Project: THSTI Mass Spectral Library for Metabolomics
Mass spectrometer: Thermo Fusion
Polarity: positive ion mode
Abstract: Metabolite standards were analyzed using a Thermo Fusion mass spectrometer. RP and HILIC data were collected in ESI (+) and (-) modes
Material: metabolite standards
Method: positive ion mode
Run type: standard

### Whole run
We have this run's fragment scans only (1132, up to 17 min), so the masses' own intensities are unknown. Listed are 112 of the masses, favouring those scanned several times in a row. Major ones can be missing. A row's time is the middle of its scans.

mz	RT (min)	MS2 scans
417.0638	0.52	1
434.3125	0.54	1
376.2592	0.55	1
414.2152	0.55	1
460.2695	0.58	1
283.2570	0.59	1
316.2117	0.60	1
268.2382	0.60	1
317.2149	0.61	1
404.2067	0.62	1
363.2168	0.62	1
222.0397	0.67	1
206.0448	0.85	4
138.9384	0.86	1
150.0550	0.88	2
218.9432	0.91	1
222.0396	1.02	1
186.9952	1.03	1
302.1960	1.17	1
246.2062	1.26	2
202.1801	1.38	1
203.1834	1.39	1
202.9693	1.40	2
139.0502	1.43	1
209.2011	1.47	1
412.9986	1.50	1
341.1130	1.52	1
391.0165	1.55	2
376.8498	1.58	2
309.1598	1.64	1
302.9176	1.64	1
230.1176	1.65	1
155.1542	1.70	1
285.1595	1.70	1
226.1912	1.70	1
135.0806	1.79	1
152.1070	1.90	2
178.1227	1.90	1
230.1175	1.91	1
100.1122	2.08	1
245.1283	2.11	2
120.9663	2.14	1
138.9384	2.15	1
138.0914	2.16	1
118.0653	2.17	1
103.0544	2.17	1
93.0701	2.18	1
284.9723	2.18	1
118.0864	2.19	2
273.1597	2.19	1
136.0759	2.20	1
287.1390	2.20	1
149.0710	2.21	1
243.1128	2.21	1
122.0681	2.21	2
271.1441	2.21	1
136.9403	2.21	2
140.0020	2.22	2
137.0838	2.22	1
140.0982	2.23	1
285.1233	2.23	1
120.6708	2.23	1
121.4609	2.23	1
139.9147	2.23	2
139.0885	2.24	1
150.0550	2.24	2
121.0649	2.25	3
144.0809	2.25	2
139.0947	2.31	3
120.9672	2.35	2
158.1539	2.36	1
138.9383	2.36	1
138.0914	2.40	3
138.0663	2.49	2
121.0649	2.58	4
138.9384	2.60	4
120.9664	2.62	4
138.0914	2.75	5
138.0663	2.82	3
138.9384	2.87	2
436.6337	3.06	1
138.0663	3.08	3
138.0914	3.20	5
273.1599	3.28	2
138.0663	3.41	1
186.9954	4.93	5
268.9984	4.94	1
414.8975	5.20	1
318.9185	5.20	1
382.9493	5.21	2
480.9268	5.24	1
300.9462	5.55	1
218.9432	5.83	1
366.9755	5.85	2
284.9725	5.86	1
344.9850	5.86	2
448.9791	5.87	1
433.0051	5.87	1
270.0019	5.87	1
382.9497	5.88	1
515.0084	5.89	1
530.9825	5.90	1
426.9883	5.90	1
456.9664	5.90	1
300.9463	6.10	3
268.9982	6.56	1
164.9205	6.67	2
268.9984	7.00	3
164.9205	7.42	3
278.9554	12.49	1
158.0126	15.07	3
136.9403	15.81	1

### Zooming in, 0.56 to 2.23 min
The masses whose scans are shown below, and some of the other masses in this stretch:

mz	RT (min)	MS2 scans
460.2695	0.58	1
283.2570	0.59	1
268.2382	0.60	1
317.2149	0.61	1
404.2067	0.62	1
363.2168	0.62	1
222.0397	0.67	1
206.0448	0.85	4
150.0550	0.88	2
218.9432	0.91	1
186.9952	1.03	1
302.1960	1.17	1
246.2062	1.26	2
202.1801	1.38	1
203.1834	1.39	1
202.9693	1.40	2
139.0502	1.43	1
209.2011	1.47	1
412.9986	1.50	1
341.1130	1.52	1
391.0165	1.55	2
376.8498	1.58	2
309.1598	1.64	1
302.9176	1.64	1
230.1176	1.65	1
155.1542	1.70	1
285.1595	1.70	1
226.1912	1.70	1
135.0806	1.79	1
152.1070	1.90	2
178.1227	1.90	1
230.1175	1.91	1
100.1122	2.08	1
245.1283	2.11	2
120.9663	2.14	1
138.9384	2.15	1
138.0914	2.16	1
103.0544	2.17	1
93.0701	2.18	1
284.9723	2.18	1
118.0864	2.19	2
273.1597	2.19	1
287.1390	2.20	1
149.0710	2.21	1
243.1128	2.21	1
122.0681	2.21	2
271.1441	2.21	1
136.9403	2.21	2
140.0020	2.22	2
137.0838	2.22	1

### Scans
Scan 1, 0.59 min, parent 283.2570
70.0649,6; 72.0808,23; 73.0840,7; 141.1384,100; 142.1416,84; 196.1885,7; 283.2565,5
Fragments with one fitting formula: 72.0808 C4H10N+, 70.0649 C4H8N+. Formula: undetermined. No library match.

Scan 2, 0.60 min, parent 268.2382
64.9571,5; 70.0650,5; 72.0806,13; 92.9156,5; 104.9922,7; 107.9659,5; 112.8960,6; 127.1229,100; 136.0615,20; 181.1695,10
Fragments with one fitting formula: 127.1229 C7H15N2+, 72.0806 C4H10N+, 70.0650 C4H8N+. Candidate ion formulas, none certain: C15H30N3O+ 0.44. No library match.

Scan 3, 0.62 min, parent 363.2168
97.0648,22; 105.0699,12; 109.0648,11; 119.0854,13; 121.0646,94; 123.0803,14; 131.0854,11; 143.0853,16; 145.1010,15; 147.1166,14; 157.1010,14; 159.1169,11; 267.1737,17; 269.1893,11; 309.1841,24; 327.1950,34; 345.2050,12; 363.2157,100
Putatively Hydrocortisone (C21H30O5, [M+H]+): CC12CCC(=O)C=C1CCC1C2C(O)CC2(C)C1CCC2(O)C(=O)CO. (Steroids and steroid derivatives).
Peak assignments:
- 363.2157 = C21H31O5+ precursor
- 327.1950 = C21H27O3+ (loss of 2 H2O)
- 309.1841 = C21H25O2+ (loss of 3 H2O)
- 269.1893 = C19H25O+ (loss of C2H6O4)
- 267.1737 = C19H23O+
- 159.1169 = C12H15+
- 157.1010 = C12H13+
- 147.1166 = C11H15+
- 145.1010 = C11H13+
- 143.0853 = C11H11+
- 131.0854 = C10H11+
- 123.0803 = C8H11O+
- 121.0646 = C8H9O+
- 119.0854 = C9H11+
- 109.0648 = C7H9O+
- 105.0699 = C8H9+
- 97.0648 = C6H9O+

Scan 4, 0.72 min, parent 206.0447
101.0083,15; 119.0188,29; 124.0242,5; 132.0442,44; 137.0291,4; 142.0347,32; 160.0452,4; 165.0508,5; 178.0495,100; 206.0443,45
Ion C10H8NO4+, likely [M+H]+ of C10H7NO4; structure open. Confidence 0.99.
Ranked candidates for C10H7NO4 [M+H]+:
- xanthurenic acid, O=C(O)c1cc(O)c2cccc(O)c2n1, p=12%
- 3-hydroxykynurenic acid, O=C(O)c1[nH]c2ccccc2c(=O)c1O, p=3%
- not listed, p=85%
Peak assignments:
- 206.0443 = C10H8NO4+ precursor
- 178.0495 = C9H8NO3+ (loss of CO)
- 132.0442 = C8H6NO+ (loss of C2H2O3)

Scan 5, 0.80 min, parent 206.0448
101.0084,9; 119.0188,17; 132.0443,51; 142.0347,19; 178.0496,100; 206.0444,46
Ion C10H8NO4+, likely [M+H]+ of C10H7NO4; structure open. This scan alone may not settle the call. Confidence 0.92.
Ranked candidates for C10H7NO4 [M+H]+:
- xanthurenic acid, O=C(O)c1cc(O)c2cccc(O)c2n1, p=10%
- 3-hydroxykynurenic acid, O=C(O)c1[nH]c2ccccc2c(=O)c1O, p=3%
- not listed, p=87%
Peak assignments:
- 206.0444 = C10H8NO4+ precursor
- 178.0496 = C9H8NO3+ (loss of CO)
- 132.0443 = C8H6NO+ (loss of C2H2O3)

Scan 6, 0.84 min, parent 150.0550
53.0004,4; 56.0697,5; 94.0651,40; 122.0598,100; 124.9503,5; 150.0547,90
Ion C8H8NO2+, likely [M+H]+ of C8H7NO2; structure open. Confidence 0.89.
Ranked candidates for C8H7NO2 [M+H]+:
- 4-Hydroxymandelonitrile, N#CC(O)c1ccc(O)cc1, p=30%
- 5,6-dihydro-1H-indole-2,3-dione, O=C1NC2=CCCC=C2C1=O, p=4%
- not listed, p=66%
Peak assignments:
- 150.0547 = C8H8NO2+ precursor
- 122.0598 = C7H8NO+ (loss of CO)
- 94.0651 = C6H8N+ (loss of C2O2)

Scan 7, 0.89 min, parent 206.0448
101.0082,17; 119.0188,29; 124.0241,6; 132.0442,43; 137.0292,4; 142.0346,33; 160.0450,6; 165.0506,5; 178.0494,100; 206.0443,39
Ion C10H8NO4+, likely [M+H]+ of C10H7NO4; structure open. Confidence 0.99.
Ranked candidates for C10H7NO4 [M+H]+:
- xanthurenic acid, O=C(O)c1cc(O)c2cccc(O)c2n1, p=12%
- 3-hydroxykynurenic acid, O=C(O)c1[nH]c2ccccc2c(=O)c1O, p=3%
- not listed, p=85%
Peak assignments:
- 206.0443 = C10H8NO4+ precursor
- 178.0494 = C9H8NO3+ (loss of CO)
- 132.0442 = C8H6NO+ (loss of C2H2O3)

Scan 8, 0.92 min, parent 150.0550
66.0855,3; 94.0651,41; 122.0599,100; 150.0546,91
Ion C8H8NO2+, likely [M+H]+ of C8H7NO2; structure open. Confidence 0.92.
Ranked candidates for C8H7NO2 [M+H]+:
- 2-methyl-6H-furo[2,3-b]pyrrole-5-carbaldehyde, Cc1cc2cc(C=O)[nH]c2o1, p=26%
- 6,7-dihydro-1H-indole-2,3-dione, O=C1NC2=C(C=CCC2)C1=O, p=11%
- 4,7-dihydro-1H-indole-2,3-dione, O=C1NC2=C(CC=CC2)C1=O, p=6%
- 2-methylpyridine-3,5-dicarbaldehyde, Cc1ncc(C=O)cc1C=O, p=4%
- not listed, p=53%
Peak assignments:
- 150.0546 = C8H8NO2+ precursor
- 122.0599 = C7H8NO+ (loss of CO)
- 94.0651 = C6H8N+ (loss of C2O2)

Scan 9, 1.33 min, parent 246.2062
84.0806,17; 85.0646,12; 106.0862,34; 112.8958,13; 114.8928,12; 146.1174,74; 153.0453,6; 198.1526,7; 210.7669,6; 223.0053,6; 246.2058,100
Ion C13H28NO3+, likely [M+H]+ of C13H27NO3; structure open. Confidence 0.96.
Ranked candidates for C13H27NO3 [M+H]+:
- CC1(C)CC(O)CC(C)(C)N1CCOCCO (in silico), p=17%
- CC(C)(O)CON1C(C)(C)CC(O)CC1(C)C, p=9%
- not listed, p=74%
Peak assignments:
- 246.2058 = C13H28NO3+ precursor
- 146.1174 = C7H16NO2+
- 106.0862 = C4H12NO2+
- 85.0646 = C5H9O+
- 84.0806 = C5H10N+

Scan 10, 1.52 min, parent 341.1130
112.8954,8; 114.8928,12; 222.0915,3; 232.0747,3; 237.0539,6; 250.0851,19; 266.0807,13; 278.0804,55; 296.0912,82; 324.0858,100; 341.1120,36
Tentative composition C18H17N2O5+. Confidence 0.90.
Peak assignments:
- 341.1120 = C18H17N2O5+ precursor
- 324.0858 = C18H14NO5+ (loss of NH3)
- 296.0912 = C17H14NO4+ (loss of CH3NO)
- 278.0804 = C17H12NO3+ (loss of CH5NO2)
- 266.0807 = C16H12NO3+ (loss of C2H5NO2)
- 237.0539 = C15H9O3+

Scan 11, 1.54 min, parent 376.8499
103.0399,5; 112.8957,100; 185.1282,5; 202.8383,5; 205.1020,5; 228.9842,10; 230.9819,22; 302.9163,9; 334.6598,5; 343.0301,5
Likely inorganic or metal-containing ion. Confidence 0.80.

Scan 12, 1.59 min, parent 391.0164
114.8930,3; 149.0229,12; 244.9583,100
Likely inorganic or metal-containing ion. Confidence 0.65.

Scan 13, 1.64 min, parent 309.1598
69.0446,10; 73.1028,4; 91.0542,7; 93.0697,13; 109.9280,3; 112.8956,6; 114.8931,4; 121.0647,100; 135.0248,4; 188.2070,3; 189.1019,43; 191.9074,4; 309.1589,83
Ion C19H21N2O2+, likely [M+H]+ of C19H20N2O2; structure open. Confidence 0.82.
Peak assignments:
- 309.1589 = C19H21N2O2+ precursor
- 189.1019 = C11H13N2O+
- 121.0647 = C8H9O+
- 93.0697 = C7H9+
- 91.0542 = C7H7+
- 69.0446 = C3H5N2+

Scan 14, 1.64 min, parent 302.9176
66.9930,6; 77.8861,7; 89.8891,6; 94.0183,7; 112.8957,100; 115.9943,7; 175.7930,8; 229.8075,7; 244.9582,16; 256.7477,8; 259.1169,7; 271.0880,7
Likely inorganic or metal-containing ion. Confidence 0.65.

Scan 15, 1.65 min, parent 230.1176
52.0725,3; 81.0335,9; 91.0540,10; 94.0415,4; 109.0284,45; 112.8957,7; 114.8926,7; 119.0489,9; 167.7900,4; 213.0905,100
Ion formula C14H16NO2+; adduct and structure open. Confidence 1.00.
Peak assignments:
- 213.0905 = C14H13O2+ (loss of NH3)
- 119.0489 = C8H7O+
- 109.0284 = C6H5O2+
- 91.0540 = C7H7+
- 81.0335 = C5H5O+

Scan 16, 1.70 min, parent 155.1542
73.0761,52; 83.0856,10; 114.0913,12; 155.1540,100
Ion formula C9H19N2+; adduct and structure open. Confidence 0.99. Class: Organonitrogen compounds.
Ranked candidates for C9H18N2 [M+H]+:
- N'-cyclohexyl-N,N-dimethylmethanimidamide, CN(C)C=NC1CCCCC1, p=14%
- N'-cyclohexylpropanimidamide, CCC(N)=NC1CCCCC1, p=11%
- N-cyclohexyl-N-methylethanimidamide, CC(=N)N(C)C1CCCCC1, p=3%
- not listed, p=72%
Peak assignments:
- 155.1540 = C9H19N2+ precursor
- 83.0856 = C6H11+ (loss of C3H8N2)
- 73.0761 = C3H9N2+ (loss of C6H10)

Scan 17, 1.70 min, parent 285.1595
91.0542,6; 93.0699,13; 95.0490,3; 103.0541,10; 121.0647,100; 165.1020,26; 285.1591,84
Ion formula C17H21N2O2+; adduct and structure open. Confidence 0.99.
Peak assignments:
- 285.1591 = C17H21N2O2+ precursor
- 165.1020 = C9H13N2O+
- 121.0647 = C8H9O+
- 103.0541 = C8H7+
- 93.0699 = C7H9+
- 91.0542 = C7H7+

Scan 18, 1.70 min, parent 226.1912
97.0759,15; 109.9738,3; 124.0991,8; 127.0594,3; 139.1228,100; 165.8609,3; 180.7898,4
Ion C12H24N3O+, likely [M+H]+ of C12H23N3O; structure open. Confidence 0.85. Class: Carboxylic acids and derivatives.
Peak assignments:
- 139.1228 = C8H15N2+ (loss of C4H9NO)
- 97.0759 = C5H9N2+

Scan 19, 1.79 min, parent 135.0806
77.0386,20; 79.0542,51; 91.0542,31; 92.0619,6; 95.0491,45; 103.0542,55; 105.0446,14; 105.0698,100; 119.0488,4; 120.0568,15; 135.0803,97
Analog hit: Cuminaldehyde | CC(C)c1ccc(C=O)cc1 | [M+H]+ | delta -14.0157 | -CH2. So [M+H]+ of C9H10O. Probably one CH2 fewer (demethylated form or lower homolog); the site is not known. The link is tentative.
Peak assignments:
- 135.0803 = C9H11O+ precursor
- 120.0568 = C8H8O+•
- 119.0488 = C8H7O+ (loss of CH4)
- 105.0698 = C8H9+ (loss of CH2O)
- 103.0542 = C8H7+ (loss of CH4O)
- 95.0491 = C6H7O+ (loss of C3H4)
- 91.0542 = C7H7+ (loss of C2H4O)
- 79.0542 = C6H7+ (loss of C3H4O)
- 77.0386 = C6H5+ (loss of C3H6O)

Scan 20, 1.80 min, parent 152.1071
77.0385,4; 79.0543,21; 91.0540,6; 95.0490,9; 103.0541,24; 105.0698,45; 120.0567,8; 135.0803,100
Ion formula C9H14NO+; adduct and structure open. Confidence 1.00. Class: Benzene and substituted derivatives.
Peak assignments:
- 135.0803 = C9H11O+ (loss of NH3)
- 105.0698 = C8H9+ (loss of CH5NO)
- 103.0541 = C8H7+
- 95.0490 = C6H7O+ (loss of C3H7N)
- 91.0540 = C7H7+ (loss of C2H7NO)
- 79.0543 = C6H7+ (loss of C3H7NO)
- 77.0385 = C6H5+ (loss of C3H9NO)

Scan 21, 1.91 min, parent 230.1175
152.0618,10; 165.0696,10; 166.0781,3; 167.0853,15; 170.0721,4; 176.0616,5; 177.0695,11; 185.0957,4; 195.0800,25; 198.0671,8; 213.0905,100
Ion formula C14H16NO2+; adduct and structure open. Confidence 0.99.
Peak assignments:
- 213.0905 = C14H13O2+ (loss of NH3)
- 195.0800 = C14H11O+ (loss of H2O + NH3)
- 185.0957 = C13H13O+ (loss of CH3NO)
- 177.0695 = C14H9+ (loss of 2 H2O + NH3)
- 167.0853 = C13H11+ (loss of CH5NO2)
- 165.0696 = C13H9+

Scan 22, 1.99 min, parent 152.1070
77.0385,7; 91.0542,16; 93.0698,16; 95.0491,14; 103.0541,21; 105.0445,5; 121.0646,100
Putatively N-Methyltyramine (C9H13NO, [M+H]+): CNCCc1ccc(O)cc1. Compound class: Benzenoids > Benzene and substituted derivatives.
Peak assignments:
- 121.0646 = C8H9O+ (loss of CH5N)
- 103.0541 = C8H7+
- 95.0491 = C6H7O+ (piece *c1ccc(O)cc1)
- 93.0698 = C7H9+ (loss of C2H5NO)
- 91.0542 = C7H7+ benzyl/tropylium
- 77.0385 = C6H5+ phenyl

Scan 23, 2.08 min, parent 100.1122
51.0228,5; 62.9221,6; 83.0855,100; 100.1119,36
Ion formula C6H14N+; adduct and structure open. Confidence 1.00.
Peak assignments:
- 100.1119 = C6H14N+ precursor
- 83.0855 = C6H11+ (loss of NH3)

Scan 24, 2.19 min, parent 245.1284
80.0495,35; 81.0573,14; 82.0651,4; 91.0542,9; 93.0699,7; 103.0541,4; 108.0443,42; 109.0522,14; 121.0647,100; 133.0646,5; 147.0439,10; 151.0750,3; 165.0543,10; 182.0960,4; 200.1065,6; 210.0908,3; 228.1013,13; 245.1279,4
Ion formula C14H17N2O2+; adduct and structure open. Confidence 0.99.
Peak assignments:
- 245.1279 = C14H17N2O2+ precursor
- 228.1013 = C14H14NO2+ (loss of NH3)
- 200.1065 = C13H14NO+ (loss of CH3NO)
- 182.0960 = C13H12N+ (loss of CH5NO2)
- 147.0439 = C9H7O2+ (loss of C5H10N2)
- 133.0646 = C9H9O+
- 121.0647 = C8H9O+
- 109.0522 = C6H7NO+•
- 108.0443 = C6H6NO+
- 103.0541 = C8H7+
- 93.0699 = C7H9+
- 91.0542 = C7H7+
- 80.0495 = C5H6N+

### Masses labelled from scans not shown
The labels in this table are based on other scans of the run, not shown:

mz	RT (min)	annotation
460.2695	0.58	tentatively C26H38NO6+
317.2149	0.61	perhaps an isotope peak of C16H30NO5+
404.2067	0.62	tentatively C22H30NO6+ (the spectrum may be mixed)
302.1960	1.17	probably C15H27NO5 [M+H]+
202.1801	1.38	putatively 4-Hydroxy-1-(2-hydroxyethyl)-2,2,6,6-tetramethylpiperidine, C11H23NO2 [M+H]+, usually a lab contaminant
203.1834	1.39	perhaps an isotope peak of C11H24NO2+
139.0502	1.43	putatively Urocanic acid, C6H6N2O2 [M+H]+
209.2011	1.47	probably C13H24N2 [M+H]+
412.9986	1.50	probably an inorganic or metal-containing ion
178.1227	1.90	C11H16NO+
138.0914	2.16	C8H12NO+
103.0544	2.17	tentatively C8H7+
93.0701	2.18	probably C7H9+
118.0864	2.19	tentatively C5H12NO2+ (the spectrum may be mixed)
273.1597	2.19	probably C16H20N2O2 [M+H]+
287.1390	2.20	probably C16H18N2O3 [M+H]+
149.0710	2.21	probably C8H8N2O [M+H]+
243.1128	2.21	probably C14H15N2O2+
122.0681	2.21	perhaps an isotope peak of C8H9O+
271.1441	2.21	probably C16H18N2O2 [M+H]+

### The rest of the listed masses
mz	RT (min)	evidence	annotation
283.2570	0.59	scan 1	no label
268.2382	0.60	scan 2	no label
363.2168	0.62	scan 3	putatively Hydrocortisone, C21H30O5 [M+H]+
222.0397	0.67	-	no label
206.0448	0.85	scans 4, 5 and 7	probably C10H7NO4 [M+H]+
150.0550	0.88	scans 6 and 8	probably C8H7NO2 [M+H]+
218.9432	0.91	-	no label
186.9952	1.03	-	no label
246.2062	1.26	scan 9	probably C13H27NO3 [M+H]+
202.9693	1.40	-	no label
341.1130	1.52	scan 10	tentatively C18H17N2O5+
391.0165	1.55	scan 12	probably an inorganic or metal-containing ion
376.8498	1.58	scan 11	probably an inorganic or metal-containing ion
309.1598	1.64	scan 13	probably C19H20N2O2 [M+H]+
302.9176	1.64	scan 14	probably an inorganic or metal-containing ion
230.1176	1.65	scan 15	C14H16NO2+
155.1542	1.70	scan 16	C9H19N2+
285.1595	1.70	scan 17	C17H21N2O2+
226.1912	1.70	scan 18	probably C12H23N3O [M+H]+
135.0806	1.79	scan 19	probably C9H10O [M+H]+
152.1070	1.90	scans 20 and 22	putatively N-Methyltyramine, C9H13NO [M+H]+
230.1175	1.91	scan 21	C14H16NO2+
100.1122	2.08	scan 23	C6H14N+
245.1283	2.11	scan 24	C14H17N2O2+
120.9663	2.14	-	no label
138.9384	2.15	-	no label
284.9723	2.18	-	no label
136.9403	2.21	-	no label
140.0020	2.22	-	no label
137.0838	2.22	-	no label